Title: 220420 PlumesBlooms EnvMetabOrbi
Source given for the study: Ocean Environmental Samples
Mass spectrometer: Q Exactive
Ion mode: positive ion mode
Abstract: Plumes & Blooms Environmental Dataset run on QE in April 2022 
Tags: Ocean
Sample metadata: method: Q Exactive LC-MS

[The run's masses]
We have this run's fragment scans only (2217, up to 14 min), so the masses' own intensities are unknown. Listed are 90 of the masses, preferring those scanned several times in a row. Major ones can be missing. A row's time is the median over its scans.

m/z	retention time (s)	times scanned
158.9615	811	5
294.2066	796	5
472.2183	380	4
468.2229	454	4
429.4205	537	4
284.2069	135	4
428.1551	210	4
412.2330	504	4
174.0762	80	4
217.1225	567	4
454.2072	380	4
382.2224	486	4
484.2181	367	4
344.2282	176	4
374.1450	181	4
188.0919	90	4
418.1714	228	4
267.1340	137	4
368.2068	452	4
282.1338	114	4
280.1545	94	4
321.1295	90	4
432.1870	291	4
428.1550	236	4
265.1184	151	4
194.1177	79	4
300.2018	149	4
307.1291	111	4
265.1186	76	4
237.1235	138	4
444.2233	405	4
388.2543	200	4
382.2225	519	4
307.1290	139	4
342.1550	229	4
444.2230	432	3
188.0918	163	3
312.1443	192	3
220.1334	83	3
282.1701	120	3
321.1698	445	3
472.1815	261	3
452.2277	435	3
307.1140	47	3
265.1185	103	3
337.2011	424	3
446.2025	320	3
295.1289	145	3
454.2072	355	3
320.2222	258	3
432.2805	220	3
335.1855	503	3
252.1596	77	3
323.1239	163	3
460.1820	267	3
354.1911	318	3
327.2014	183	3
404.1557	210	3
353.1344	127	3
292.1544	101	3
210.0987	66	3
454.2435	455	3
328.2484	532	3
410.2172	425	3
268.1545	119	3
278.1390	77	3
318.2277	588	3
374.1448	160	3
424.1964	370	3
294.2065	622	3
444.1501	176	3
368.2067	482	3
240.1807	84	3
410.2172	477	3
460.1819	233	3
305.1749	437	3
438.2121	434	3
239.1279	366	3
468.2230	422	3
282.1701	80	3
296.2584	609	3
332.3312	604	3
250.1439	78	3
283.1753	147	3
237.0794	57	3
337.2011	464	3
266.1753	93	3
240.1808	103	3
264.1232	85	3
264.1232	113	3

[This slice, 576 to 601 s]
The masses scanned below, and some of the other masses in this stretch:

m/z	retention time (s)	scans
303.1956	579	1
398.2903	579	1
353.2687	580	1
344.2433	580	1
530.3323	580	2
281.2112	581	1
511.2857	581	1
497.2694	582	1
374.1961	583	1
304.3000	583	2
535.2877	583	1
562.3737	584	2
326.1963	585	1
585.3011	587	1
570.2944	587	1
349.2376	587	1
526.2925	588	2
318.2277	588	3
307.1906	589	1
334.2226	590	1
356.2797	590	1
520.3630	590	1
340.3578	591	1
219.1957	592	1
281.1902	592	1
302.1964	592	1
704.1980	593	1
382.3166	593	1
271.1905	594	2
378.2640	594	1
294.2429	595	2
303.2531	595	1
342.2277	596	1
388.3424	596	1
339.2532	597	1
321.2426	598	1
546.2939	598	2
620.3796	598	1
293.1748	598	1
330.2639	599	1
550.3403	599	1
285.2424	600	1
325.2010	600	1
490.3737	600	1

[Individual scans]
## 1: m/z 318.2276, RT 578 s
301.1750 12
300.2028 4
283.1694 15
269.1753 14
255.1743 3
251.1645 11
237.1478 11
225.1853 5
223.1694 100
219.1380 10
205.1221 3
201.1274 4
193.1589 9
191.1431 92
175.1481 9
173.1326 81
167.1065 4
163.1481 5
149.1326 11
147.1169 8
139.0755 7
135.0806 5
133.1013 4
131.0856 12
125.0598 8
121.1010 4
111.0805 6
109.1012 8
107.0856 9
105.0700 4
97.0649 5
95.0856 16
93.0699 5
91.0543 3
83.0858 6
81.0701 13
Ion C16H32NO5+, likely [M+NH4]+ of C16H28O5; structure open.
Peak formulas, by exact mass:
81.0701: C6H9+
83.0858: C6H11+
93.0699: C7H9+
95.0856: C7H11+
97.0649: C6H9O+
107.0856: C8H11+
109.1012: C8H13+
111.0805: C7H11O+
121.1010: C9H13+
125.0598: C7H9O2+
131.0856: C10H11+
135.0806: C9H11O+
139.0755: C8H11O2+
147.1169: C11H15+
149.1326: C11H17+
163.1481: C12H19+
173.1326: C13H17+
175.1481: C13H19+
191.1431: C13H19O+
193.1589: C13H21O+
201.1274: C14H17O+
219.1380: C14H19O2+
223.1694: C14H23O2+
225.1853: C14H25O2+
237.1478: C14H21O3+
251.1645: C15H23O3+
269.1753: C15H25O4+

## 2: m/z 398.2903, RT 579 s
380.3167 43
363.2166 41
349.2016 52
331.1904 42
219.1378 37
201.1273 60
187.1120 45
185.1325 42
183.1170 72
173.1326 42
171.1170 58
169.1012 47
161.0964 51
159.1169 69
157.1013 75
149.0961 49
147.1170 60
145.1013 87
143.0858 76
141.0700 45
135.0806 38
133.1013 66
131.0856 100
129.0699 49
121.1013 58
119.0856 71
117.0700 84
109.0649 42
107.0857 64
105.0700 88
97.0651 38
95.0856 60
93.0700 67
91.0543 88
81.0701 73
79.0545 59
The ion is C22H40NO5+.
Peak formulas, by exact mass:
79.0545: C6H7+
81.0701: C6H9+
91.0543: C7H7+
93.0700: C7H9+
95.0856: C7H11+
97.0651: C6H9O+
105.0700: C8H9+
107.0857: C8H11+
109.0649: C7H9O+
117.0700: C9H9+
119.0856: C9H11+
121.1013: C9H13+
129.0699: C10H9+
131.0856: C10H11+
133.1013: C10H13+
135.0806: C9H11O+
141.0700: C11H9+
143.0858: C11H11+
145.1013: C11H13+
147.1170: C11H15+
149.0961: C10H13O+
157.1013: C12H13+
159.1169: C12H15+
161.0964: C11H13O+
169.1012: C13H13+
171.1170: C13H15+
173.1326: C13H17+
183.1170: C14H15+
185.1325: C14H17+
187.1120: C13H15O+
201.1273: C14H17O+

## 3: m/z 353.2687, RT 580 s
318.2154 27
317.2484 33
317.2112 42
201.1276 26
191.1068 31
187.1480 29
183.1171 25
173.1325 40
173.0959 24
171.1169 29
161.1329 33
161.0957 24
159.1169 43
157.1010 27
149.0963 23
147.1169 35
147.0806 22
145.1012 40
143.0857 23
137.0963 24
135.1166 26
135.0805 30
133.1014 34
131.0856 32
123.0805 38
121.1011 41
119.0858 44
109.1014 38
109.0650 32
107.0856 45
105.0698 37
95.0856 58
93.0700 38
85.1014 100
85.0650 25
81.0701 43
Ion C21H37O4+, likely [M+H]+ of C21H36O4; structure open.
Peak formulas, by exact mass:
81.0701: C6H9+
85.0650: C5H9O+
85.1014: C6H13+
93.0700: C7H9+
95.0856: C7H11+
105.0698: C8H9+
107.0856: C8H11+
109.0650: C7H9O+
109.1014: C8H13+
119.0858: C9H11+
121.1011: C9H13+
123.0805: C8H11O+
131.0856: C10H11+
133.1014: C10H13+
135.0805: C9H11O+
135.1166: C10H15+
137.0963: C9H13O+
143.0857: C11H11+
145.1012: C11H13+
147.0806: C10H11O+
147.1169: C11H15+
149.0963: C10H13O+
157.1010: C12H13+
159.1169: C12H15+
161.0957: C11H13O+
161.1329: C12H17+
171.1169: C13H15+
173.0959: C12H13O+
173.1325: C13H17+
183.1171: C14H15+
187.1480: C14H19+
191.1068: C12H15O2+
317.2484: C21H33O2+

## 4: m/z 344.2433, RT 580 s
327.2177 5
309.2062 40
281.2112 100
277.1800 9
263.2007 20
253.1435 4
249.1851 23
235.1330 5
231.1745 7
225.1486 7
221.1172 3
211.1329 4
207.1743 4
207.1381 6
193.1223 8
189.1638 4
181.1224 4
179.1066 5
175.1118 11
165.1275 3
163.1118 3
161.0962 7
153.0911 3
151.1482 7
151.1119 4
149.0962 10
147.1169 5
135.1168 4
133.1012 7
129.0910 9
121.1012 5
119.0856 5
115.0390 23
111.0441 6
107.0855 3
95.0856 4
The ion is C18H34NO5+.
Peak formulas, by exact mass:
111.0441: C6H7O2+
115.0390: C5H7O3+
119.0856: C9H11+
121.1012: C9H13+
129.0910: C7H13O2+
133.1012: C10H13+
135.1168: C10H15+
147.1169: C11H15+
149.0962: C10H13O+
151.1482: C11H19+
161.0962: C11H13O+
175.1118: C12H15O+
179.1066: C11H15O2+
189.1638: C14H21+
207.1743: C14H23O+
211.1329: C12H19O3+
225.1486: C13H21O3+
231.1745: C16H23O+
249.1851: C16H25O2+
263.2007: C17H27O2+
277.1800: C17H25O3+
281.2112: C17H29O3+
309.2062: C18H29O4+
327.2177: C18H31O5+

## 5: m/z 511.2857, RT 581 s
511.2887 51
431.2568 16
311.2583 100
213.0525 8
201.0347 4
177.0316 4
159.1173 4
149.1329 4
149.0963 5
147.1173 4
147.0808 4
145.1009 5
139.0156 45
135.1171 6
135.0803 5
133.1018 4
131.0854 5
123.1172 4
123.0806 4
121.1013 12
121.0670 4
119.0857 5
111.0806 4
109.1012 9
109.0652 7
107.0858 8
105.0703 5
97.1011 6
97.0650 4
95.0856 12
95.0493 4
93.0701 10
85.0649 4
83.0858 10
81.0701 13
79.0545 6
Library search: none. No formula scored well. Small ions: 145.1009 C11H13+, 135.1171 C10H15+, 131.0854 C10H11+, 121.1013 C9H13+, 109.1012 C8H13+, 109.0652 C7H9O+, 107.0858 C8H11+, 97.1011 C7H13+, 95.0856 C7H11+, 93.0701 C7H9+, 83.0858 C6H11+, 81.0701 C6H9+, 79.0545 C6H7+.

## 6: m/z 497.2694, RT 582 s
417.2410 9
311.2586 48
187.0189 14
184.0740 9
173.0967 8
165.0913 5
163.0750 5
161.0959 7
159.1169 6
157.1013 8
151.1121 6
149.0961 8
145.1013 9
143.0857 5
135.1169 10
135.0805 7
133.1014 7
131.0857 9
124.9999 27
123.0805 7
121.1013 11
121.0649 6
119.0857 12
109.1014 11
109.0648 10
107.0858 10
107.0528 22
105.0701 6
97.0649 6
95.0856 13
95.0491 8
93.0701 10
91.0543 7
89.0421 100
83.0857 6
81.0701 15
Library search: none. No formula scored well. Small ions: 165.0913 C10H13O2+, 161.0959 C11H13O+, 159.1169 C12H15+, 157.1013 C12H13+, 151.1121 C10H15O+, 149.0961 C10H13O+, 145.1013 C11H13+, 143.0857 C11H11+, 135.1169 C10H15+, 135.0805 C9H11O+, 133.1014 C10H13+, 131.0857 C10H11+, 123.0805 C8H11O+, 121.1013 C9H13+, 121.0649 C8H9O+, 119.0857 C9H11+, 109.1014 C8H13+, 109.0648 C7H9O+, 107.0858 C8H11+, 105.0701 C8H9+, 97.0649 C6H9O+, 95.0856 C7H11+, 95.0491 C6H7O+, 93.0701 C7H9+, 91.0543 C7H7+, 83.0857 C6H11+, 81.0701 C6H9+.

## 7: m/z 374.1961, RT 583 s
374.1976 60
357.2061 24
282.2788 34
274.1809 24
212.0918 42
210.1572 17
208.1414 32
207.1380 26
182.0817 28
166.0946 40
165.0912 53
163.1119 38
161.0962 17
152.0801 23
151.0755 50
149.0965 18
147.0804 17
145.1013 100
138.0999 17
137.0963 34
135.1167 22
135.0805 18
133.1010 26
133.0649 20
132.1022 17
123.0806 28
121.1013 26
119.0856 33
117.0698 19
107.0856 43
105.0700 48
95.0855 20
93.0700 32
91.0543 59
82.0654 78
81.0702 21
Ion formula probably C21H28NO5+.
Peak formulas, by exact mass:
81.0702: C6H9+
82.0654: C5H8N+
91.0543: C7H7+
93.0700: C7H9+
95.0855: C7H11+
105.0700: C8H9+
107.0856: C8H11+
117.0698: C9H9+
119.0856: C9H11+
121.1013: C9H13+
123.0806: C8H11O+
132.1022: C6H14NO2+
133.0649: C9H9O+
133.1010: C10H13+
135.0805: C9H11O+
135.1167: C10H15+
137.0963: C9H13O+
145.1013: C11H13+
147.0804: C10H11O+
149.0965: C10H13O+
151.0755: C9H11O2+
161.0962: C11H13O+
163.1119: C11H15O+
165.0912: C10H13O2+
182.0817: C9H12NO3+
207.1380: C13H19O2+
212.0918: C10H14NO4+
274.1809: C17H24NO2+
374.1976: C21H28NO5+ precursor

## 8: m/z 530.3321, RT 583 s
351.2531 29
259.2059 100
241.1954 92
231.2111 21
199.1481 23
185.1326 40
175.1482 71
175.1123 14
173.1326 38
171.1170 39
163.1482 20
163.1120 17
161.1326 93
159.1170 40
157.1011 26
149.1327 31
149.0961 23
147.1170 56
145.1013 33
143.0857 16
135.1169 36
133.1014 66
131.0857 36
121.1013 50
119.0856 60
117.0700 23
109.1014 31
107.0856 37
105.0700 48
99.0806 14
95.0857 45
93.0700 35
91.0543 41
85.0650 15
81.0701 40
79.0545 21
Level 3: related to the [M+NH4]+ ion of a known compound, C=C1C(OC2OC(CO)C(O)C(O)C2O)CC2C(C)(C)C(O)CCC2(C)C1CCC(C)=CCO, with +CO (+27.9949 Da). Likely C27H44O9, observed as [M+NH4]+. The scaffold is a hypothesis.
Peak formulas, by exact mass:
79.0545: C6H7+
81.0701: C6H9+
91.0543: C7H7+
93.0700: C7H9+
95.0857: C7H11+
105.0700: C8H9+
107.0856: C8H11+
109.1014: C8H13+
117.0700: C9H9+
119.0856: C9H11+
121.1013: C9H13+
131.0857: C10H11+
133.1014: C10H13+
135.1169: C10H15+
143.0857: C11H11+
145.1013: C11H13+
147.1170: C11H15+
149.0961: C10H13O+
149.1327: C11H17+
157.1011: C12H13+
159.1170: C12H15+
161.1326: C12H17+
163.1120: C11H15O+
163.1482: C12H19+
171.1170: C13H15+
173.1326: C13H17+
175.1123: C12H15O+
175.1482: C13H19+
185.1326: C14H17+
199.1481: C15H19+
241.1954: C18H25+

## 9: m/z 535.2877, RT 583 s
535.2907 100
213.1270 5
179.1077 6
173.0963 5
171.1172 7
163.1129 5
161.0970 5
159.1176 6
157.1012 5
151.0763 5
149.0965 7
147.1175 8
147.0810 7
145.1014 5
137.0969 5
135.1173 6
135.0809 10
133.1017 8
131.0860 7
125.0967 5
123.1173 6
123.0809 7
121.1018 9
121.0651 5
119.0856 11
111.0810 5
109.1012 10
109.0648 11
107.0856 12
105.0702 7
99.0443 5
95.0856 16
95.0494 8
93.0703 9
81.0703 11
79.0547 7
Elutes with scan 8, and together they fit one molecule, C27H44O9, as [M+NH4]+ there and [M+Na]+ here. So this ion is probably C27H44NaO9+.
Peak formulas, by exact mass:
79.0547: C6H7+
81.0703: C6H9+
93.0703: C7H9+
95.0494: C6H7O+
95.0856: C7H11+
99.0443: C5H7O2+
105.0702: C8H9+
107.0856: C8H11+
109.0648: C7H9O+
109.1012: C8H13+
111.0810: C7H11O+
119.0856: C9H11+
121.0651: C8H9O+
121.1018: C9H13+
123.0809: C8H11O+
123.1173: C9H15+
125.0967: C8H13O+
131.0860: C10H11+
133.1017: C10H13+
135.0809: C9H11O+
135.1173: C10H15+
137.0969: C9H13O+
145.1014: C11H13+
147.0810: C10H11O+
147.1175: C11H15+
149.0965: C10H13O+
151.0763: C9H11O2+
157.1012: C12H13+
159.1176: C12H15+
161.0970: C11H13O+
171.1172: C13H15+
173.0963: C12H13O+
179.1077: C11H15O2+
213.1270: C15H17O+
535.2907: C27H44NaO9+ precursor

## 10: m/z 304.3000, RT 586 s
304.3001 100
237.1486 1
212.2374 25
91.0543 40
The ion is C21H38N+. Likely class: Benzene and substituted derivatives.
Peak formulas, by exact mass:
91.0543: C7H7+
212.2374: C14H30N+
304.3001: C21H38N+ precursor

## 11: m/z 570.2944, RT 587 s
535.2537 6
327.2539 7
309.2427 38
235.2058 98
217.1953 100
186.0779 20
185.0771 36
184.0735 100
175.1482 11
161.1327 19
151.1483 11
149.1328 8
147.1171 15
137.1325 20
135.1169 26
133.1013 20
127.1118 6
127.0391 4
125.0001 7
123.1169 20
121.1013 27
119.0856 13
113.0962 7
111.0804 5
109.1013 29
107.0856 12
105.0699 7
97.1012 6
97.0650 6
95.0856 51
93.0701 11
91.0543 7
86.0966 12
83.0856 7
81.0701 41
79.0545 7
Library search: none. Candidate ion formulas, none certain: C28H45ClN3O7+, score 0.12. Small ions: 161.1327 C12H17+, 151.1483 C11H19+, 149.1328 C11H17+, 147.1171 C11H15+, 137.1325 C10H17+, 135.1169 C10H15+, 133.1013 C10H13+, 127.1118 C8H15O+, 123.1169 C9H15+, 121.1013 C9H13+, 119.0856 C9H11+, 113.0962 C7H13O+, 109.1013 C8H13+, 107.0856 C8H11+, 105.0699 C8H9+, 97.1012 C7H13+, 97.0650 C6H9O+, 95.0856 C7H11+, 93.0701 C7H9+, 91.0543 C7H7+, 86.0966 C5H12N+, 83.0856 C6H11+, 81.0701 C6H9+, 79.0545 C6H7+.

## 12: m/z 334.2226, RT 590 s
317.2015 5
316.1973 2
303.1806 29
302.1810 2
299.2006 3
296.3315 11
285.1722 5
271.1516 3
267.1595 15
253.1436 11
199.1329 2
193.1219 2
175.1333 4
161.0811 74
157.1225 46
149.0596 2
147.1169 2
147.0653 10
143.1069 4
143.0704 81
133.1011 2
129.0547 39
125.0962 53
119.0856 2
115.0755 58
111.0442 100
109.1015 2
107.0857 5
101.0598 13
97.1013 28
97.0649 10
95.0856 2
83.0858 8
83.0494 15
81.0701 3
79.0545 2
Ion C16H32NO6+, likely [M+NH4]+ of C16H28O6; structure open. Likely class: Fatty Acyls.
Peak formulas, by exact mass:
83.0494: C5H7O+
83.0858: C6H11+
97.0649: C6H9O+
97.1013: C7H13+
101.0598: C5H9O2+
107.0857: C8H11+
111.0442: C6H7O2+
115.0755: C6H11O2+
125.0962: C8H13O+
129.0547: C6H9O3+
143.0704: C7H11O3+
147.0653: C6H11O4+
157.1225: C9H17O2+
161.0811: C7H13O4+
175.1333: C9H19O3+
253.1436: C14H21O4+
267.1595: C15H23O4+
303.1806: C15H27O6+

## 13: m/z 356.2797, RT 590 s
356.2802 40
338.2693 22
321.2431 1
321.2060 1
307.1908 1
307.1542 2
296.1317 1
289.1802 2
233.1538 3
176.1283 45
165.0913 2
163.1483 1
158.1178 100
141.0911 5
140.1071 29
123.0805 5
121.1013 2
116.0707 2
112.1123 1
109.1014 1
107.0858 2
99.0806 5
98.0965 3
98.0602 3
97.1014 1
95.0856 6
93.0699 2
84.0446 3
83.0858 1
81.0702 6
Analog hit: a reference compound | CC(C)CC1NC(=O)CCCCCCCC(C)OC(=O)CC1O | [M+H]+ | delta +28.0313 | +C2H4. Likely C20H37NO4, observed as [M+H]+. The link is tentative.
Peak formulas, by exact mass:
107.0858: C8H11+
112.1123: C7H14N+
123.0805: C8H11O+
140.1071: C8H14NO+
158.1178: C8H16NO2+
163.1483: C12H19+
176.1283: C8H18NO3+
338.2693: C20H36NO3+
356.2802: C20H38NO4+ precursor

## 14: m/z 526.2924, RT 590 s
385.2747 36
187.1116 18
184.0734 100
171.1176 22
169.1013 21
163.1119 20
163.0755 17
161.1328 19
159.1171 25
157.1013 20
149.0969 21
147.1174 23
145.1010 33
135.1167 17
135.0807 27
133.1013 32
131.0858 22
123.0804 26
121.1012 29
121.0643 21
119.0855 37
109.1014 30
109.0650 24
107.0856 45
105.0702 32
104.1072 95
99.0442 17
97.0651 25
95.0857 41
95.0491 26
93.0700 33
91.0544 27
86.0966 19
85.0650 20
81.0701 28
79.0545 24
The ion is C27H45NO7P+. Likely class: Glycerophospholipids.
Peak formulas, by exact mass:
79.0545: C6H7+
81.0701: C6H9+
85.0650: C5H9O+
86.0966: C5H12N+
91.0544: C7H7+
93.0700: C7H9+
95.0491: C6H7O+
95.0857: C7H11+
97.0651: C6H9O+
99.0442: C5H7O2+
104.1072: C5H14NO+
105.0702: C8H9+
107.0856: C8H11+
109.0650: C7H9O+
109.1014: C8H13+
119.0855: C9H11+
121.0643: C8H9O+
121.1012: C9H13+
123.0804: C8H11O+
131.0858: C10H11+
133.1013: C10H13+
135.0807: C9H11O+
135.1167: C10H15+
145.1010: C11H13+
147.1174: C11H15+
149.0969: C10H13O+
157.1013: C12H13+
159.1171: C12H15+
161.1328: C12H17+
163.0755: C10H11O2+
163.1119: C11H15O+
169.1013: C13H13+
171.1176: C13H15+
184.0734: C5H15NO4P+
187.1116: C13H15O+
385.2747: C25H37O3+

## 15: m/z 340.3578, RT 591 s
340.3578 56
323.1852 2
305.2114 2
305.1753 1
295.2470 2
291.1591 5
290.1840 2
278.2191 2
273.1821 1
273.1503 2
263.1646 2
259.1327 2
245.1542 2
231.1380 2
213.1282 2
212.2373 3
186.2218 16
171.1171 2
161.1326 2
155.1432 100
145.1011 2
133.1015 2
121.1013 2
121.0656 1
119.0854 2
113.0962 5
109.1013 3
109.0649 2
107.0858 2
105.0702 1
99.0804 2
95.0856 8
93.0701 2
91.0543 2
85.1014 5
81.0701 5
The ion is C22H46NO+.
Peak formulas, by exact mass:
81.0701: C6H9+
85.1014: C6H13+
95.0856: C7H11+
113.0962: C7H13O+
155.1432: C10H19O+
186.2218: C12H28N+
340.3578: C22H46NO+ precursor

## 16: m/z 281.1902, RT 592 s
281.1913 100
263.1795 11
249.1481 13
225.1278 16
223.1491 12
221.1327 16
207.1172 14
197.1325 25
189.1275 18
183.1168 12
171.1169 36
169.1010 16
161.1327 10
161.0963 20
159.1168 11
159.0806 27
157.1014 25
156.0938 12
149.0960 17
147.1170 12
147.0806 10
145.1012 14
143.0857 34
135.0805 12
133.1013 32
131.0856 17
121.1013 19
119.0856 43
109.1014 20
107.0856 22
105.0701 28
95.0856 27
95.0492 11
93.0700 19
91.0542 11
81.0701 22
The ion is C20H25O+.
Peak formulas, by exact mass:
81.0701: C6H9+
91.0542: C7H7+
93.0700: C7H9+
95.0492: C6H7O+
95.0856: C7H11+
105.0701: C8H9+
107.0856: C8H11+
109.1014: C8H13+
119.0856: C9H11+
121.1013: C9H13+
131.0856: C10H11+
133.1013: C10H13+
135.0805: C9H11O+
143.0857: C11H11+
145.1012: C11H13+
147.0806: C10H11O+
147.1170: C11H15+
149.0960: C10H13O+
156.0938: C12H12+•
157.1014: C12H13+
159.0806: C11H11O+
159.1168: C12H15+
161.0963: C11H13O+
161.1327: C12H17+
169.1010: C13H13+
171.1169: C13H15+
183.1168: C14H15+
189.1275: C13H17O+
197.1325: C15H17+
207.1172: C16H15+
221.1327: C17H17+
223.1491: C17H19+
225.1278: C16H17O+
263.1795: C20H23+
281.1913: C20H25O+ precursor

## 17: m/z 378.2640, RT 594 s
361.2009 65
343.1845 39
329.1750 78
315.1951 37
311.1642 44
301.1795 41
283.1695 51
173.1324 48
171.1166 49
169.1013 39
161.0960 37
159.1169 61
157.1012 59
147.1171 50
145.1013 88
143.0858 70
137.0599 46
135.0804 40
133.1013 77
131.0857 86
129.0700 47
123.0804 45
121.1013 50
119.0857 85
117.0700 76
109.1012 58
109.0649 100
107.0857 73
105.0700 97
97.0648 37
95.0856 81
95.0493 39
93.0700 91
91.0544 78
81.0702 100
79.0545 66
The ion is C22H36NO4+.
Peak formulas, by exact mass:
79.0545: C6H7+
81.0702: C6H9+
91.0544: C7H7+
93.0700: C7H9+
95.0493: C6H7O+
95.0856: C7H11+
97.0648: C6H9O+
105.0700: C8H9+
107.0857: C8H11+
109.0649: C7H9O+
109.1012: C8H13+
117.0700: C9H9+
119.0857: C9H11+
121.1013: C9H13+
123.0804: C8H11O+
129.0700: C10H9+
131.0857: C10H11+
133.1013: C10H13+
135.0804: C9H11O+
137.0599: C8H9O2+
143.0858: C11H11+
145.1013: C11H13+
147.1171: C11H15+
157.1012: C12H13+
159.1169: C12H15+
161.0960: C11H13O+
169.1013: C13H13+
171.1166: C13H15+
173.1324: C13H17+
283.1695: C19H23O2+
301.1795: C19H25O3+
315.1951: C20H27O3+

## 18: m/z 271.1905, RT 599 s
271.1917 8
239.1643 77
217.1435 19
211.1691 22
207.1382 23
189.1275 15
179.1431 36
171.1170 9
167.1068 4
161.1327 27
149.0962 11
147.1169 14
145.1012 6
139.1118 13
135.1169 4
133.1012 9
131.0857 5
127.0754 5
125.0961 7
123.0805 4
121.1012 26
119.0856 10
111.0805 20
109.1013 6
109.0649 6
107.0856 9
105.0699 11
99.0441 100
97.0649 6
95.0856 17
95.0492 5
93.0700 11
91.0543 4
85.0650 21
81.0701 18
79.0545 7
Ion C15H27O4+, likely [M+H]+ of C15H26O4; structure open.
Peak formulas, by exact mass:
79.0545: C6H7+
81.0701: C6H9+
85.0650: C5H9O+
91.0543: C7H7+
93.0700: C7H9+
95.0492: C6H7O+
95.0856: C7H11+
97.0649: C6H9O+
99.0441: C5H7O2+
105.0699: C8H9+
107.0856: C8H11+
109.0649: C7H9O+
109.1013: C8H13+
111.0805: C7H11O+
119.0856: C9H11+
121.1012: C9H13+
123.0805: C8H11O+
125.0961: C8H13O+
127.0754: C7H11O2+
131.0857: C10H11+
133.1012: C10H13+
135.1169: C10H15+
139.1118: C9H15O+
145.1012: C11H13+
147.1169: C11H15+
149.0962: C10H13O+
161.1327: C12H17+
167.1068: C10H15O2+
171.1170: C13H15+
179.1431: C12H19O+
189.1275: C13H17O+
207.1382: C13H19O2+
211.1691: C13H23O2+
217.1435: C11H21O4+
239.1643: C14H23O3+
271.1917: C15H27O4+ precursor

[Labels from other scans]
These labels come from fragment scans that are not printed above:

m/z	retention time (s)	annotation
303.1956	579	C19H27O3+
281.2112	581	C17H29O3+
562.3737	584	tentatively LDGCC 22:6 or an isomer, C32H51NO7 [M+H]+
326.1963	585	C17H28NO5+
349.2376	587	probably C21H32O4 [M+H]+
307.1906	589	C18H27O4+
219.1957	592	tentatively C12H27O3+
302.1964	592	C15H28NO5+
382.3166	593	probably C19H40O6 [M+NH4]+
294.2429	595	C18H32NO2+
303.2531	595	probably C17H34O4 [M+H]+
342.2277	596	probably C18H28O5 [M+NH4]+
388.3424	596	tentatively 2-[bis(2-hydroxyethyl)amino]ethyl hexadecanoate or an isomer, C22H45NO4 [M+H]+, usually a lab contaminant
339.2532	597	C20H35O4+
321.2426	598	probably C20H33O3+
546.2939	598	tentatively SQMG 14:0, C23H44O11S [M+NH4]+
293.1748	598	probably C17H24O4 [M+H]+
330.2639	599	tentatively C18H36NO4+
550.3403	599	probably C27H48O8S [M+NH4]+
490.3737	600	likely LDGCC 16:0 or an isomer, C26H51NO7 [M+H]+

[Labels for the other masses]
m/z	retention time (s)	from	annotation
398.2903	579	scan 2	C22H40NO5+
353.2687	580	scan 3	probably C21H36O4 [M+H]+
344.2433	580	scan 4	C18H34NO5+
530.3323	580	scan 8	probably C27H44O9 [M+NH4]+
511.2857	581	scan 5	unknown
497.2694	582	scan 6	unknown
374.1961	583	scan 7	tentatively C21H28NO5+
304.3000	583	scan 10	C21H38N+
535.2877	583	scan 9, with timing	probably [M+Na]+ of the molecule that gives 530.3323 (C27H44O9)
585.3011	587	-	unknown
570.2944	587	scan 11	unknown
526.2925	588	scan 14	C27H45NO7P+
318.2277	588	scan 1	probably C16H28O5 [M+NH4]+
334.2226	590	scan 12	probably C16H28O6 [M+NH4]+
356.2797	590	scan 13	probably C20H37NO4 [M+H]+
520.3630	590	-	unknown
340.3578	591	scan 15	C22H46NO+
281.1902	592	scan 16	C20H25O+
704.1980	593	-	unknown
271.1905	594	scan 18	probably C15H26O4 [M+H]+
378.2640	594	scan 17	C22H36NO4+
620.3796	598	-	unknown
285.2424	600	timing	probably [M+H-H2O]+ of the molecule that gives 303.2531 (C17H34O4)
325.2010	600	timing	probably [M+H]+ of the molecule that gives 342.2277 (C18H28O5)

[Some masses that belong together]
- At 580 s, 2 masses probably come from one molecule, C27H44O9: 530.3323 [M+NH4]+ and 535.2877 [M+Na]+.
- At 595 s, 2 masses probably come from one molecule, C17H34O4: 303.2531 [M+H]+ and 285.2424 [M+H-H2O]+.
- At 596 s, 2 masses probably come from one molecule, C18H28O5: 342.2277 [M+NH4]+ and 325.2010 [M+H]+.